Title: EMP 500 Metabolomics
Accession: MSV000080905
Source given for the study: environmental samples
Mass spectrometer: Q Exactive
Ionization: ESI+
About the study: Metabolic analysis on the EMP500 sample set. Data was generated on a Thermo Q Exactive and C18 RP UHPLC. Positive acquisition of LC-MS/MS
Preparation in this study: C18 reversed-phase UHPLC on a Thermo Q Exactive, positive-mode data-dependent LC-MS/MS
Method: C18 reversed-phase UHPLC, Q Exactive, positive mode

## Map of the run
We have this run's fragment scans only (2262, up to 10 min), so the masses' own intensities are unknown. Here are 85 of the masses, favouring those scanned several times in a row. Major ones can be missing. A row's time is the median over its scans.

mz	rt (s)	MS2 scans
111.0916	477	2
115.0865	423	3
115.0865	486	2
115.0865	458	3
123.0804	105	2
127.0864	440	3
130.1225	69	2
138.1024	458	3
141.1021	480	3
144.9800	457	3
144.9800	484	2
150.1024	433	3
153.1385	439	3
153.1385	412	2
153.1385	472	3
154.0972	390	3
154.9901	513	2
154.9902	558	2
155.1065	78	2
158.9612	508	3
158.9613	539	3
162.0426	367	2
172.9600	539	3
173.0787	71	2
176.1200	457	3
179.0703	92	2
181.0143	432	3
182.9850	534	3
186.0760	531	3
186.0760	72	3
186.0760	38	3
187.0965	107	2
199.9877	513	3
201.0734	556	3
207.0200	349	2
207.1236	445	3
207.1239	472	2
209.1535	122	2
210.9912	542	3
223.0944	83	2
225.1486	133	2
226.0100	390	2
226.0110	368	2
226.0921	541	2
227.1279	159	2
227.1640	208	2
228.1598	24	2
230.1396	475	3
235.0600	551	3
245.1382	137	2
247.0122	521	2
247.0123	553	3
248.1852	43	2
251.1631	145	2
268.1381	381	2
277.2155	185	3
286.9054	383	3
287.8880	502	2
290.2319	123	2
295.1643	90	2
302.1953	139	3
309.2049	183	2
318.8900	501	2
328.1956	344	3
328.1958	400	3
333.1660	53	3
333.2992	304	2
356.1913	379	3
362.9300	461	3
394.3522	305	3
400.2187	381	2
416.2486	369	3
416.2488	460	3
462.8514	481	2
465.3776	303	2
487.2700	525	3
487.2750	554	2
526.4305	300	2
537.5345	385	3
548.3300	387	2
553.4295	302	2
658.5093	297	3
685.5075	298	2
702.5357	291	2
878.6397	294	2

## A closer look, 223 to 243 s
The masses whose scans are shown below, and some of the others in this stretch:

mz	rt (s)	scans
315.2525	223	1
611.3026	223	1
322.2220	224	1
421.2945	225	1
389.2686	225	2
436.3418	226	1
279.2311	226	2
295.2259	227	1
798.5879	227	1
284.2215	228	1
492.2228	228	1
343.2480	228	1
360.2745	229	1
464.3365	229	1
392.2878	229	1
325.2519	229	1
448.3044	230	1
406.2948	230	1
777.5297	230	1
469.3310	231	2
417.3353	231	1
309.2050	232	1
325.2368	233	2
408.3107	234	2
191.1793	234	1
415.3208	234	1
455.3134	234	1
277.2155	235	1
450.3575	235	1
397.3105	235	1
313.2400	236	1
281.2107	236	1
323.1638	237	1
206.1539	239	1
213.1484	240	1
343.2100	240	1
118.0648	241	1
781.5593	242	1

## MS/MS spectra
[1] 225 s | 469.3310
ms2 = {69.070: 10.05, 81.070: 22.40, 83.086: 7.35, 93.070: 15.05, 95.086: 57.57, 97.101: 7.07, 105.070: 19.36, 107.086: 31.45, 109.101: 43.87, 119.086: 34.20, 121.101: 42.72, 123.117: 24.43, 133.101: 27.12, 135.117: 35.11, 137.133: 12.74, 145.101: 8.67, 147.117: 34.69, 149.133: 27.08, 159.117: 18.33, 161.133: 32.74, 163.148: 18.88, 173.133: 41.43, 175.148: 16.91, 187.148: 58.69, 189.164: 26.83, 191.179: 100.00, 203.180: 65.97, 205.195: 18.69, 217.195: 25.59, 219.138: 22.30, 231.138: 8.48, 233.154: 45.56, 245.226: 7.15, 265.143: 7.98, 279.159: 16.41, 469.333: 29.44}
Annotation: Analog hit: 3-O-acetyl-11-hydroxy-beta-boswellic acid | CC(=O)OC1CCC2(C)C(CCC3(C)C2C(O)C=C2C4C(C)C(C)CCC4(C)CCC23C)C1(C)C(=O)O | [M+H-H2O]+ | delta -28.0313 | -C2H4. 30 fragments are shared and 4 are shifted. Ion formula C30H45O4+. Treat the relationship as a lead only.
Peak formulas, by exact mass: 469.333 = C30H45O4+ precursor; 245.226 = C18H29+; 233.154 = C15H21O2+; 231.138 = C15H19O2+; 219.138 = C14H19O2+; 217.195 = C16H25+; 205.195 = C15H25+; 203.180 = C15H23+; 191.179 = C14H23+; 189.164 = C14H21+; 187.148 = C14H19+; 175.148 = C13H19+; 173.133 = C13H17+; 163.148 = C12H19+; 161.133 = C12H17+; 159.117 = C12H15+; 149.133 = C11H17+; 147.117 = C11H15+; 145.101 = C11H13+; 137.133 = C10H17+; 135.117 = C10H15+; 133.101 = C10H13+; 123.117 = C9H15+; 121.101 = C9H13+; 119.086 = C9H11+; 109.101 = C8H13+; 107.086 = C8H11+; 105.070 = C8H9+; 95.086 = C7H11+; 93.070 = C7H9+; 83.086 = C6H11+; 81.070 = C6H9+

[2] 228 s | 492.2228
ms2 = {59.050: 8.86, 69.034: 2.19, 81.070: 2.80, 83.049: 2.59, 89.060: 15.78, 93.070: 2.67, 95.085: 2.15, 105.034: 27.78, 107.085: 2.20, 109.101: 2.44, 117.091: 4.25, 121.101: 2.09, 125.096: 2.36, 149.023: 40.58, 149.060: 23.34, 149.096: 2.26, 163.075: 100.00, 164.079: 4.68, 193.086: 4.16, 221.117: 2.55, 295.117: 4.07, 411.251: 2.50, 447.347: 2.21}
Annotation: Likely formula C25H30O9 ([M+NH4]+, ion C25H34NO9+). (p = 0.94).
Peak formulas, by exact mass: 295.117 = C15H19O6+; 193.086 = C11H13O3+; 163.075 = C10H11O2+; 149.060 = C9H9O2+; 149.023 = C8H5O3+; 117.091 = C6H13O2+; 105.034 = C7H5O+; 89.060 = C4H9O2+; 59.050 = C3H7O+

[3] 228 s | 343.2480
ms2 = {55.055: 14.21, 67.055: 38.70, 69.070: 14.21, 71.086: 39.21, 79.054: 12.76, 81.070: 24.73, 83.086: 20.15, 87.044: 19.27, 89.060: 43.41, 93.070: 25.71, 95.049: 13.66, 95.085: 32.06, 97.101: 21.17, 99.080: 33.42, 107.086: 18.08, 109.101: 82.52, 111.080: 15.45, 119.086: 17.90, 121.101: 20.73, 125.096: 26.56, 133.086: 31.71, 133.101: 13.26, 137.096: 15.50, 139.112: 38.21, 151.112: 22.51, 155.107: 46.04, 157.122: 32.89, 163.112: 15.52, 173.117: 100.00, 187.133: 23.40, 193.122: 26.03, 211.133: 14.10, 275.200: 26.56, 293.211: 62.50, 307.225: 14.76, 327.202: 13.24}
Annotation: A weak lead: FA 18:2;O3 methyl ester, C19H34O5, [M+H]+. (p = 0.51).
Peak formulas, by exact mass: 293.211 = C18H29O3+; 275.200 = C18H27O2+; 211.133 = C12H19O3+; 187.133 = C10H19O3+; 173.117 = C9H17O3+; 163.112 = C11H15O+; 157.122 = C9H17O2+; 155.107 = C9H15O2+; 151.112 = C10H15O+; 139.112 = C9H15O+; 137.096 = C9H13O+; 133.101 = C10H13+; 125.096 = C8H13O+; 121.101 = C9H13+; 119.086 = C9H11+; 111.080 = C7H11O+; 109.101 = C8H13+; 107.086 = C8H11+; 99.080 = C6H11O+; 97.101 = C7H13+; 95.085 = C7H11+; 95.049 = C6H7O+; 93.070 = C7H9+; 87.044 = C4H7O2+; 83.086 = C6H11+; 81.070 = C6H9+; 79.054 = C6H7+; 71.086 = C5H11+; 69.070 = C5H9+; 67.055 = C5H7+; 55.055 = C4H7+

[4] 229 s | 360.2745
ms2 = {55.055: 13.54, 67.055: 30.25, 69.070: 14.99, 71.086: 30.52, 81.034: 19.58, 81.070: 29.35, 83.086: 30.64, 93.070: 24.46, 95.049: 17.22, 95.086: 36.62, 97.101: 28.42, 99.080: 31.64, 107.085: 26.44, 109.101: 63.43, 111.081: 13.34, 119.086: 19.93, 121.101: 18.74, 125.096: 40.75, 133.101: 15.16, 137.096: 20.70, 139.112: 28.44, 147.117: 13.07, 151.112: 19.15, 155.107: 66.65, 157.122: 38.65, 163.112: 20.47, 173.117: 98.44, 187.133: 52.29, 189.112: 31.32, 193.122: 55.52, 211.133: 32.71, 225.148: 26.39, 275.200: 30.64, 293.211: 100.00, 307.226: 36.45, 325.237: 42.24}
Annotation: Comes out with scan 3, and together they fit one molecule, C19H34O5, as [M+H]+ there and [M+NH4]+ here. So this ion is probably C19H38NO5+.
Peak formulas, by exact mass: 325.237 = C19H33O4+ (H2O + NH3 lost); 307.226 = C19H31O3+ (2 H2O + NH3 lost); 293.211 = C18H29O3+; 275.200 = C18H27O2+; 193.122 = C12H17O2+; 189.112 = C9H17O4+; 187.133 = C10H19O3+; 173.117 = C9H17O3+; 163.112 = C11H15O+; 157.122 = C9H17O2+; 155.107 = C9H15O2+; 151.112 = C10H15O+; 147.117 = C11H15+; 139.112 = C9H15O+; 137.096 = C9H13O+; 133.101 = C10H13+; 125.096 = C8H13O+; 121.101 = C9H13+; 119.086 = C9H11+; 111.081 = C7H11O+; 109.101 = C8H13+; 107.085 = C8H11+; 99.080 = C6H11O+; 97.101 = C7H13+; 95.086 = C7H11+; 95.049 = C6H7O+; 93.070 = C7H9+; 83.086 = C6H11+; 81.070 = C6H9+; 81.034 = C5H5O+; 71.086 = C5H11+; 69.070 = C5H9+; 67.055 = C5H7+; 55.055 = C4H7+

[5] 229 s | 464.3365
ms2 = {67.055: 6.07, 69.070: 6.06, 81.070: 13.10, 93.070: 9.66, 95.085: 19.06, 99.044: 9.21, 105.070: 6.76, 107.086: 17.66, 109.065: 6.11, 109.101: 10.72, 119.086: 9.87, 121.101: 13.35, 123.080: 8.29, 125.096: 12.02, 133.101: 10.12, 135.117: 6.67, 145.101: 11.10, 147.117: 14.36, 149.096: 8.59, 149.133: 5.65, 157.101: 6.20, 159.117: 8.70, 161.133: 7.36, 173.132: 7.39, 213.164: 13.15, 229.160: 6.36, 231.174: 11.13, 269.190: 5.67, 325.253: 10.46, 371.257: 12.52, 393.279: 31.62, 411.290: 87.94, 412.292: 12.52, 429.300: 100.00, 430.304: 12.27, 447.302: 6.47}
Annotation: Likely formula C27H42O5 ([M+NH4]+, ion C27H46NO5+). (p = 0.79).
Peak formulas, by exact mass: 429.300 = C27H41O4+ (H2O + NH3 lost); 411.290 = C27H39O3+ (2 H2O + NH3 lost); 393.279 = C27H37O2+; 371.257 = C24H35O3+; 231.174 = C16H23O+; 229.160 = C16H21O+; 213.164 = C16H21+; 173.132 = C13H17+; 161.133 = C12H17+; 159.117 = C12H15+; 157.101 = C12H13+; 149.133 = C11H17+; 149.096 = C10H13O+; 147.117 = C11H15+; 145.101 = C11H13+; 135.117 = C10H15+; 133.101 = C10H13+; 125.096 = C8H13O+; 123.080 = C8H11O+; 121.101 = C9H13+; 119.086 = C9H11+; 109.101 = C8H13+; 109.065 = C7H9O+; 107.086 = C8H11+; 105.070 = C8H9+; 99.044 = C5H7O2+; 95.085 = C7H11+; 93.070 = C7H9+; 81.070 = C6H9+; 69.070 = C5H9+; 67.055 = C5H7+

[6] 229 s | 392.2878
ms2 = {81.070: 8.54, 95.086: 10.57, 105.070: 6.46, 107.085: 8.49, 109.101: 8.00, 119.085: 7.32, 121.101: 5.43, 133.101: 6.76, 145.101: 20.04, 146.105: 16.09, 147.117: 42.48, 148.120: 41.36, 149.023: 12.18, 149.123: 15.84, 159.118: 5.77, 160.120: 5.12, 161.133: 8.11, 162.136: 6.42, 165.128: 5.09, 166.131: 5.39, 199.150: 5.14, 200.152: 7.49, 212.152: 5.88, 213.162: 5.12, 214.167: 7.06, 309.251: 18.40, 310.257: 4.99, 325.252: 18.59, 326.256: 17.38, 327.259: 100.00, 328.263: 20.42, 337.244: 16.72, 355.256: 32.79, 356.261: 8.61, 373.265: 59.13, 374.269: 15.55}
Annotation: Ion formula probably C24H39O4+. The selected precursor is its M+1 isotope peak.

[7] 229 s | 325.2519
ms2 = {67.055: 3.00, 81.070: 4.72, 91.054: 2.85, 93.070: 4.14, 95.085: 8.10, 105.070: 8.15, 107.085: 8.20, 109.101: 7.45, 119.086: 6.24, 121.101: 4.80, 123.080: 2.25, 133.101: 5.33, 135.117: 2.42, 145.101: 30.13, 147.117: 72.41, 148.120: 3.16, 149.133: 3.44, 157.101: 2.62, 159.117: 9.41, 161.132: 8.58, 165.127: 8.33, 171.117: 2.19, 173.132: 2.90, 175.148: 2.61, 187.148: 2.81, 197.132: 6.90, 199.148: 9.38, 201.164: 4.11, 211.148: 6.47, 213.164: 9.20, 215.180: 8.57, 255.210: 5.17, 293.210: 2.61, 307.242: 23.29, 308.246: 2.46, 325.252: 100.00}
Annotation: The ion is C23H33O+. (p = 0.99).
Peak formulas, by exact mass: 325.252 = C23H33O+ precursor; 307.242 = C23H31+ (H2O lost); 255.210 = C19H27+ (C4H6O lost); 215.180 = C16H23+; 213.164 = C16H21+; 211.148 = C16H19+; 201.164 = C15H21+; 199.148 = C15H19+; 197.132 = C15H17+; 173.132 = C13H17+; 165.127 = C11H17O+; 161.132 = C12H17+; 159.117 = C12H15+; 149.133 = C11H17+; 147.117 = C11H15+; 145.101 = C11H13+; 133.101 = C10H13+; 121.101 = C9H13+; 119.086 = C9H11+; 109.101 = C8H13+; 107.085 = C8H11+; 105.070 = C8H9+; 95.085 = C7H11+; 93.070 = C7H9+; 81.070 = C6H9+; 67.055 = C5H7+

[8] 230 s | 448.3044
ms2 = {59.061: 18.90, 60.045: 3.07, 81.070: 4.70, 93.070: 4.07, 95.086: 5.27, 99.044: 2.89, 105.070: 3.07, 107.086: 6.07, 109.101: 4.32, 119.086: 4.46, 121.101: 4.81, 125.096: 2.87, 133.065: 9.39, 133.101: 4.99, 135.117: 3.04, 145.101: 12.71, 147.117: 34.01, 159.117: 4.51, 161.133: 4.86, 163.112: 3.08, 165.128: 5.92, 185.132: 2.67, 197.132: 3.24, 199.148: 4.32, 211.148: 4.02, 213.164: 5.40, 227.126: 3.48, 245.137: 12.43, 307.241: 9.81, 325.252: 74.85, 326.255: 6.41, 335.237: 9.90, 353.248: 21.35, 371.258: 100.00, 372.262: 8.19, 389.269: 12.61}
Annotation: Likely formula C26H38O5 ([M+NH4]+, ion C26H42NO5+). (p = 0.86).
Peak formulas, by exact mass: 389.269 = C24H37O4+ (C2H5NO lost); 371.258 = C24H35O3+ (C2H7NO2 lost); 353.248 = C24H33O2+; 335.237 = C24H31O+; 325.252 = C23H33O+; 307.241 = C23H31+; 245.137 = C12H21O5+; 213.164 = C16H21+; 211.148 = C16H19+; 199.148 = C15H19+; 165.128 = C11H17O+; 161.133 = C12H17+; 159.117 = C12H15+; 147.117 = C11H15+; 145.101 = C11H13+; 133.101 = C10H13+; 133.065 = C9H9O+; 121.101 = C9H13+; 119.086 = C9H11+; 109.101 = C8H13+; 107.086 = C8H11+; 95.086 = C7H11+; 93.070 = C7H9+; 81.070 = C6H9+

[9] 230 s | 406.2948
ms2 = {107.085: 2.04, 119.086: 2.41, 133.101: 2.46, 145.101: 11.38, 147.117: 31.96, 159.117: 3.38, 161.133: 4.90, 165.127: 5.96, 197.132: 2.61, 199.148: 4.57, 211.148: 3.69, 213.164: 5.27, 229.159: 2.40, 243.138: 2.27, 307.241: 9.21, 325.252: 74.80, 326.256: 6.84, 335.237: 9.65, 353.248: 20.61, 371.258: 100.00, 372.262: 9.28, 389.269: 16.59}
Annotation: The ion is C24H40NO4+. (p = 1.00). Class: Steroids and steroid derivatives.
Peak formulas, by exact mass: 389.269 = C24H37O4+ (NH3 lost); 371.258 = C24H35O3+ (H2O + NH3 lost); 353.248 = C24H33O2+ (2 H2O + NH3 lost); 335.237 = C24H31O+; 325.252 = C23H33O+; 307.241 = C23H31+; 213.164 = C16H21+; 199.148 = C15H19+; 165.127 = C11H17O+; 161.133 = C12H17+; 147.117 = C11H15+; 145.101 = C11H13+

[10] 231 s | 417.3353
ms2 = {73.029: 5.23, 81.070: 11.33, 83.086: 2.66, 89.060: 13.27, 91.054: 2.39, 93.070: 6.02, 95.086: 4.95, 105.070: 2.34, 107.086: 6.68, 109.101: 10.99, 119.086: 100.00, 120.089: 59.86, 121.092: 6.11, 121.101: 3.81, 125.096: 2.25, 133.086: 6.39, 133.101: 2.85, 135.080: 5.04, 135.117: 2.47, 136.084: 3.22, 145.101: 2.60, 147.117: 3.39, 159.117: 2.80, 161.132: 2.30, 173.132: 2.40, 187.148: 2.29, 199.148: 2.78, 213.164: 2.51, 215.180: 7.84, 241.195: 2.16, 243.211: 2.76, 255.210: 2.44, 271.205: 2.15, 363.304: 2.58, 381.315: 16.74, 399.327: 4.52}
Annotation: The ion is C27H45O3+. (p = 0.99).
Peak formulas, by exact mass: 399.327 = C27H43O2+ (H2O lost); 381.315 = C27H41O+ (2 H2O lost); 215.180 = C16H23+; 135.080 = C9H11O+; 119.086 = C9H11+; 109.101 = C8H13+; 107.086 = C8H11+; 95.086 = C7H11+; 93.070 = C7H9+; 81.070 = C6H9+; 73.029 = C3H5O2+

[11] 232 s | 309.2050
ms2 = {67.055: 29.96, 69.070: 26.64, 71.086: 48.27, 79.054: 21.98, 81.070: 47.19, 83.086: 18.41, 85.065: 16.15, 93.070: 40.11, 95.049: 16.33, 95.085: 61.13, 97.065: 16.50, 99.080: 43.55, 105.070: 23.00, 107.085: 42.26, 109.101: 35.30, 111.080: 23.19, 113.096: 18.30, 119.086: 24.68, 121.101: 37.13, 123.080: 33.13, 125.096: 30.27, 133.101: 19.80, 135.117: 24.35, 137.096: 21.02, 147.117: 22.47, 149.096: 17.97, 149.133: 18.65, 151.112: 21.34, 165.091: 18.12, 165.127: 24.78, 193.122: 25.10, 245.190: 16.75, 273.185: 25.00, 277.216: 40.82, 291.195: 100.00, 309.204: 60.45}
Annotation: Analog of FA 18:3;O; mass difference +13.9793, +O -H2. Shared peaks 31, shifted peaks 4. Likely C18H28O4, observed as [M+H]+. Likely change: CH2 oxidized to a carbonyl. The scaffold is a hypothesis.
Peak formulas, by exact mass: 309.204 = C18H29O4+ precursor; 291.195 = C18H27O3+ (H2O lost); 193.122 = C12H17O2+; 165.127 = C11H17O+; 165.091 = C10H13O2+; 151.112 = C10H15O+; 149.133 = C11H17+; 149.096 = C10H13O+; 147.117 = C11H15+; 137.096 = C9H13O+; 135.117 = C10H15+; 133.101 = C10H13+; 125.096 = C8H13O+; 123.080 = C8H11O+; 121.101 = C9H13+; 119.086 = C9H11+; 113.096 = C7H13O+; 111.080 = C7H11O+; 109.101 = C8H13+; 107.085 = C8H11+; 105.070 = C8H9+; 99.080 = C6H11O+; 97.065 = C6H9O+; 95.085 = C7H11+; 95.049 = C6H7O+; 93.070 = C7H9+; 85.065 = C5H9O+; 83.086 = C6H11+; 81.070 = C6H9+; 79.054 = C6H7+; 71.086 = C5H11+; 69.070 = C5H9+; 67.055 = C5H7+

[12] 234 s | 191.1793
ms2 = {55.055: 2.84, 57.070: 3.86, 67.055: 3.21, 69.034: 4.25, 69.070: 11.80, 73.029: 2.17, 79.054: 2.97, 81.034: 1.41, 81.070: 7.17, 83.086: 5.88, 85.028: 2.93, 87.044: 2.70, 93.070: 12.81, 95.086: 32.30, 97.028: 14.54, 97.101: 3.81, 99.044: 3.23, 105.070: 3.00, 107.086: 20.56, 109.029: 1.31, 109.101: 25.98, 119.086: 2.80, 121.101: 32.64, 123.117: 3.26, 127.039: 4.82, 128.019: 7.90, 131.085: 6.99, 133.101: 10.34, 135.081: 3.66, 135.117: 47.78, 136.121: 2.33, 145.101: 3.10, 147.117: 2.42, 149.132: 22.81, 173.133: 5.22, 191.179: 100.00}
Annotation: The ion is C14H23+. (p = 1.00).
Peak formulas, by exact mass: 191.179 = C14H23+ precursor; 149.132 = C11H17+ (C3H6 lost); 147.117 = C11H15+ (C3H8 lost); 135.117 = C10H15+ (C4H8 lost); 133.101 = C10H13+ (C4H10 lost); 123.117 = C9H15+ (C5H8 lost); 121.101 = C9H13+ (C5H10 lost); 119.086 = C9H11+ (C5H12 lost); 109.101 = C8H13+ (C6H10 lost); 107.086 = C8H11+ (C6H12 lost); 105.070 = C8H9+ (C6H14 lost); 97.101 = C7H13+ (C7H10 lost); 95.086 = C7H11+ (C7H12 lost); 93.070 = C7H9+ (C7H14 lost); 83.086 = C6H11+; 81.070 = C6H9+; 79.054 = C6H7+; 69.070 = C5H9+; 67.055 = C5H7+; 57.070 = C4H9+; 55.055 = C4H7+

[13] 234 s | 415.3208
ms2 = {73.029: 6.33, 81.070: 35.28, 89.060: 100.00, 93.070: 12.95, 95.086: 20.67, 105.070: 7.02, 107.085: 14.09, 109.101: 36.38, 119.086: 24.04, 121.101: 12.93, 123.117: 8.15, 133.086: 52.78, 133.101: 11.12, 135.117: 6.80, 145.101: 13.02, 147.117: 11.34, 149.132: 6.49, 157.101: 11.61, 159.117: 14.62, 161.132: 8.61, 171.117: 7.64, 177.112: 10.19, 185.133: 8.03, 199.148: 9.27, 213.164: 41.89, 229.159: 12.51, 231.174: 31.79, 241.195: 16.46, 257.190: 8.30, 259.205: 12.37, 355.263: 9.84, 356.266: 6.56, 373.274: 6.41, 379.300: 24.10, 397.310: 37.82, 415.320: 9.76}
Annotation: The ion is C27H43O3+. (p = 1.00).
Peak formulas, by exact mass: 415.320 = C27H43O3+ precursor; 397.310 = C27H41O2+ (H2O lost); 379.300 = C27H39O+ (2 H2O lost); 373.274 = C24H37O3+ (C3H6 lost); 355.263 = C24H35O2+ (C3H8O lost); 259.205 = C18H27O+; 257.190 = C18H25O+; 241.195 = C18H25+; 231.174 = C16H23O+; 229.159 = C16H21O+; 213.164 = C16H21+; 199.148 = C15H19+; 185.133 = C14H17+; 171.117 = C13H15+; 161.132 = C12H17+; 159.117 = C12H15+; 157.101 = C12H13+; 149.132 = C11H17+; 147.117 = C11H15+; 145.101 = C11H13+; 135.117 = C10H15+; 133.101 = C10H13+; 123.117 = C9H15+; 121.101 = C9H13+; 119.086 = C9H11+; 109.101 = C8H13+; 107.085 = C8H11+; 105.070 = C8H9+; 95.086 = C7H11+; 93.070 = C7H9+; 81.070 = C6H9+; 73.029 = C3H5O2+

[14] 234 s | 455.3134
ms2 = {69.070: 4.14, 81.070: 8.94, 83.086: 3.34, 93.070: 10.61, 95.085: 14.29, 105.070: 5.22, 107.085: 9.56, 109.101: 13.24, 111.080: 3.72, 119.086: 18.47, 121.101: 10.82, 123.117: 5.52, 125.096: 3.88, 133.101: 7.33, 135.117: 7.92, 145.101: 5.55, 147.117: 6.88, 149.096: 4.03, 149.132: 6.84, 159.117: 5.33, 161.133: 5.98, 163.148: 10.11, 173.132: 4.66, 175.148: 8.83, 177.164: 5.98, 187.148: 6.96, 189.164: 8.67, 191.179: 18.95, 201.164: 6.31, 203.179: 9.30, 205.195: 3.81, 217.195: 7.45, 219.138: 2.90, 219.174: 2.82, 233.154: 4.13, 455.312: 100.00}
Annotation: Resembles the [M+H-H2O]+ spectrum of 3-O-acetyl-11-hydroxy-beta-boswellic acid (CC(=O)OC1CCC2(C)C(CCC3(C)C2C(O)C=C2C4C(C)C(C)CCC4(C)CCC23C)C1(C)C(=O)O, m/z 497.3625); the precursor differs by -C3H6. 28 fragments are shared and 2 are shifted. Ion formula C29H43O4+. The link is tentative.
Peak formulas, by exact mass: 455.312 = C29H43O4+ precursor; 233.154 = C15H21O2+; 219.138 = C14H19O2+; 217.195 = C16H25+; 205.195 = C15H25+; 203.179 = C15H23+; 201.164 = C15H21+; 191.179 = C14H23+; 189.164 = C14H21+; 187.148 = C14H19+; 175.148 = C13H19+; 173.132 = C13H17+; 163.148 = C12H19+; 161.133 = C12H17+; 159.117 = C12H15+; 149.132 = C11H17+; 147.117 = C11H15+; 145.101 = C11H13+; 135.117 = C10H15+; 133.101 = C10H13+; 123.117 = C9H15+; 121.101 = C9H13+; 119.086 = C9H11+; 109.101 = C8H13+; 107.085 = C8H11+; 105.070 = C8H9+; 95.085 = C7H11+; 93.070 = C7H9+; 81.070 = C6H9+; 69.070 = C5H9+

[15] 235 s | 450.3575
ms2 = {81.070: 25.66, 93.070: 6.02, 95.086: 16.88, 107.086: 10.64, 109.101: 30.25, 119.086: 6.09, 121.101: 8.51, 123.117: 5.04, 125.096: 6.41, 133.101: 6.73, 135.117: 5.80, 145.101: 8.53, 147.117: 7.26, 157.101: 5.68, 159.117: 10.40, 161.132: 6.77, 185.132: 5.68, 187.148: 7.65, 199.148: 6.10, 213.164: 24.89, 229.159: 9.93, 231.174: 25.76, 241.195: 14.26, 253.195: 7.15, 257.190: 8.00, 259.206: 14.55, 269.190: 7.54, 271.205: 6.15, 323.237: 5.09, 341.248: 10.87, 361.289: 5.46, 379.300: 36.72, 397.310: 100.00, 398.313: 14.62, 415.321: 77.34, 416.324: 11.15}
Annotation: Level 3: related to the [M+NH4]+ ion of trihydroxycholestanoic acid, CC(CCCC(C)C1CCC2C3C(O)CC4CC(O)CCC4(C)C3CC(O)C12C)C(=O)O, with -H2O (-18.0106 Da). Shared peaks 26, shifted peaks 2. That gives C27H48NO4+. The link is tentative.
Peak formulas, by exact mass: 415.321 = C27H43O3+ (H2O + NH3 lost); 397.310 = C27H41O2+ (2 H2O + NH3 lost); 379.300 = C27H39O+; 361.289 = C27H37+; 241.195 = C18H25+; 213.164 = C16H21+; 199.148 = C15H19+; 187.148 = C14H19+; 185.132 = C14H17+; 161.132 = C12H17+; 159.117 = C12H15+; 157.101 = C12H13+; 147.117 = C11H15+; 145.101 = C11H13+; 135.117 = C10H15+; 133.101 = C10H13+; 123.117 = C9H15+; 121.101 = C9H13+; 119.086 = C9H11+; 109.101 = C8H13+; 107.086 = C8H11+; 95.086 = C7H11+; 93.070 = C7H9+; 81.070 = C6H9+

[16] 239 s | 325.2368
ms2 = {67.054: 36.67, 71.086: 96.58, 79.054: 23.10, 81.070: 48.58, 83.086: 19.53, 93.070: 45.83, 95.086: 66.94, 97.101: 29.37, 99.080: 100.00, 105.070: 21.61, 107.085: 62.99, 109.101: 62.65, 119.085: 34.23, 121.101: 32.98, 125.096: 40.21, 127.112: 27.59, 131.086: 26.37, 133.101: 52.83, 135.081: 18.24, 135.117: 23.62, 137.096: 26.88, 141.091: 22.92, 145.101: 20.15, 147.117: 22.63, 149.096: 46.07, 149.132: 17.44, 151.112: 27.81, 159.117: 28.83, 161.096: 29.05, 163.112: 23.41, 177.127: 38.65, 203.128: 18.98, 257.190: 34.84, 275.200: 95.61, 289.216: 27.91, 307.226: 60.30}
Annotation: Appears at about the same time as scan 3, and together they fit one molecule, C19H34O5, as [M+H]+ there and [M+H-H2O]+ here. So this ion is probably C19H33O4+.
Peak formulas, by exact mass: 307.226 = C19H31O3+ (H2O lost); 289.216 = C19H29O2+ (2 H2O lost); 275.200 = C18H27O2+; 257.190 = C18H25O+; 203.128 = C10H19O4+; 177.127 = C12H17O+; 163.112 = C11H15O+; 161.096 = C11H13O+; 159.117 = C12H15+; 151.112 = C10H15O+; 149.132 = C11H17+; 149.096 = C10H13O+; 147.117 = C11H15+; 145.101 = C11H13+; 141.091 = C8H13O2+; 137.096 = C9H13O+; 135.117 = C10H15+; 135.081 = C9H11O+; 133.101 = C10H13+; 131.086 = C10H11+; 127.112 = C8H15O+; 125.096 = C8H13O+; 121.101 = C9H13+; 119.085 = C9H11+; 109.101 = C8H13+; 107.085 = C8H11+; 105.070 = C8H9+; 99.080 = C6H11O+; 97.101 = C7H13+; 95.086 = C7H11+; 93.070 = C7H9+; 83.086 = C6H11+; 81.070 = C6H9+; 79.054 = C6H7+; 71.086 = C5H11+; 67.054 = C5H7+

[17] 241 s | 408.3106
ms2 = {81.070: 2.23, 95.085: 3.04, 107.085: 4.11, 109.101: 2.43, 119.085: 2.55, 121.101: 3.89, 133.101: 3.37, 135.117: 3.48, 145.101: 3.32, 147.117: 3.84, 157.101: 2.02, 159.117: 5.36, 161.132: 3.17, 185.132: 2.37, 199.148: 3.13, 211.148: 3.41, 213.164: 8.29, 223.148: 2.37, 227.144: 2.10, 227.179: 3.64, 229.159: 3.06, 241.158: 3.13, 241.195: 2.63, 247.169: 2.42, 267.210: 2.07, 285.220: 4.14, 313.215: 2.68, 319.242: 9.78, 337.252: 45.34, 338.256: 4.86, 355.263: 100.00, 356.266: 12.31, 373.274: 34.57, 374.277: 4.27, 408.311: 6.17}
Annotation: The ion is C24H42NO4+. (p = 1.00). Class: Steroids and steroid derivatives.
Peak formulas, by exact mass: 408.311 = C24H42NO4+ precursor; 373.274 = C24H37O3+ (H2O + NH3 lost); 355.263 = C24H35O2+ (2 H2O + NH3 lost); 337.252 = C24H33O+; 319.242 = C24H31+; 213.164 = C16H21+; 159.117 = C12H15+; 107.085 = C8H11+

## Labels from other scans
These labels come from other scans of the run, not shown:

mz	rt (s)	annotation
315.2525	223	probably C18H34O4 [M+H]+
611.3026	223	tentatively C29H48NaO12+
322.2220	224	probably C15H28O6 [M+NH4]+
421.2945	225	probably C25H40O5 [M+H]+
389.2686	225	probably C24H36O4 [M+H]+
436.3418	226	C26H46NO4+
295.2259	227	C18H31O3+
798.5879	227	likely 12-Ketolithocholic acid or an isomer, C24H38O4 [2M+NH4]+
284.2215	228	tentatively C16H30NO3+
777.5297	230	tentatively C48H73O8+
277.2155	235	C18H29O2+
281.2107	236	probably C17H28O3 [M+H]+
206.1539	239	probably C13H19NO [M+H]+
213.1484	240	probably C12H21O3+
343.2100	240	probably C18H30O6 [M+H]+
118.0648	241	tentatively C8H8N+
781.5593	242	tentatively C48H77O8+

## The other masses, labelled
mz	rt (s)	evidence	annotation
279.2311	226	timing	probably [M+H-2H2O]+ of the molecule that gives 315.2525 (C18H34O4)
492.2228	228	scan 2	probably C25H30O9 [M+NH4]+
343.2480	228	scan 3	tentatively FA 18:2;O3 methyl ester, C19H34O5 [M+H]+
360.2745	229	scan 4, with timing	probably [M+NH4]+ of the molecule that gives 343.2480 (tentatively FA 18:2;O3 methyl ester)
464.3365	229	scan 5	probably C27H42O5 [M+NH4]+
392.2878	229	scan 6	perhaps an isotope peak of C24H39O4+
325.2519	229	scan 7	C23H33O+
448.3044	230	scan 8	probably C26H38O5 [M+NH4]+
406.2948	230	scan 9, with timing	probably [M+NH4]+ of the molecule that gives 389.2686 (C24H36O4)
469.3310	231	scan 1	C30H45O4+
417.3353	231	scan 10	C27H45O3+
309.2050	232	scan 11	probably C18H28O4 [M+H]+
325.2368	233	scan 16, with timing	probably [M+H-H2O]+ of the molecule that gives 343.2480 (tentatively FA 18:2;O3 methyl ester)
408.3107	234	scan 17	C24H42NO4+
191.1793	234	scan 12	C14H23+
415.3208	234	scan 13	C27H43O3+
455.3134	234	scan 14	C29H43O4+
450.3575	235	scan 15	C27H48NO4+
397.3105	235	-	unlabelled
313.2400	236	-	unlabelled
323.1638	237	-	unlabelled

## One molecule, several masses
- At 223 s, 2 masses probably come from one molecule, C18H34O4: 315.2525 [M+H]+ and 279.2311 [M+H-2H2O]+.
- At 225 s, 2 masses probably come from one molecule, C24H36O4: 389.2686 [M+H]+ and 406.2948 [M+NH4]+.
- At 228 s, 3 masses probably come from one molecule, tentatively FA 18:2;O3 methyl ester (C19H34O5): 343.2480 [M+H]+, 360.2745 [M+NH4]+ and 325.2368 [M+H-H2O]+.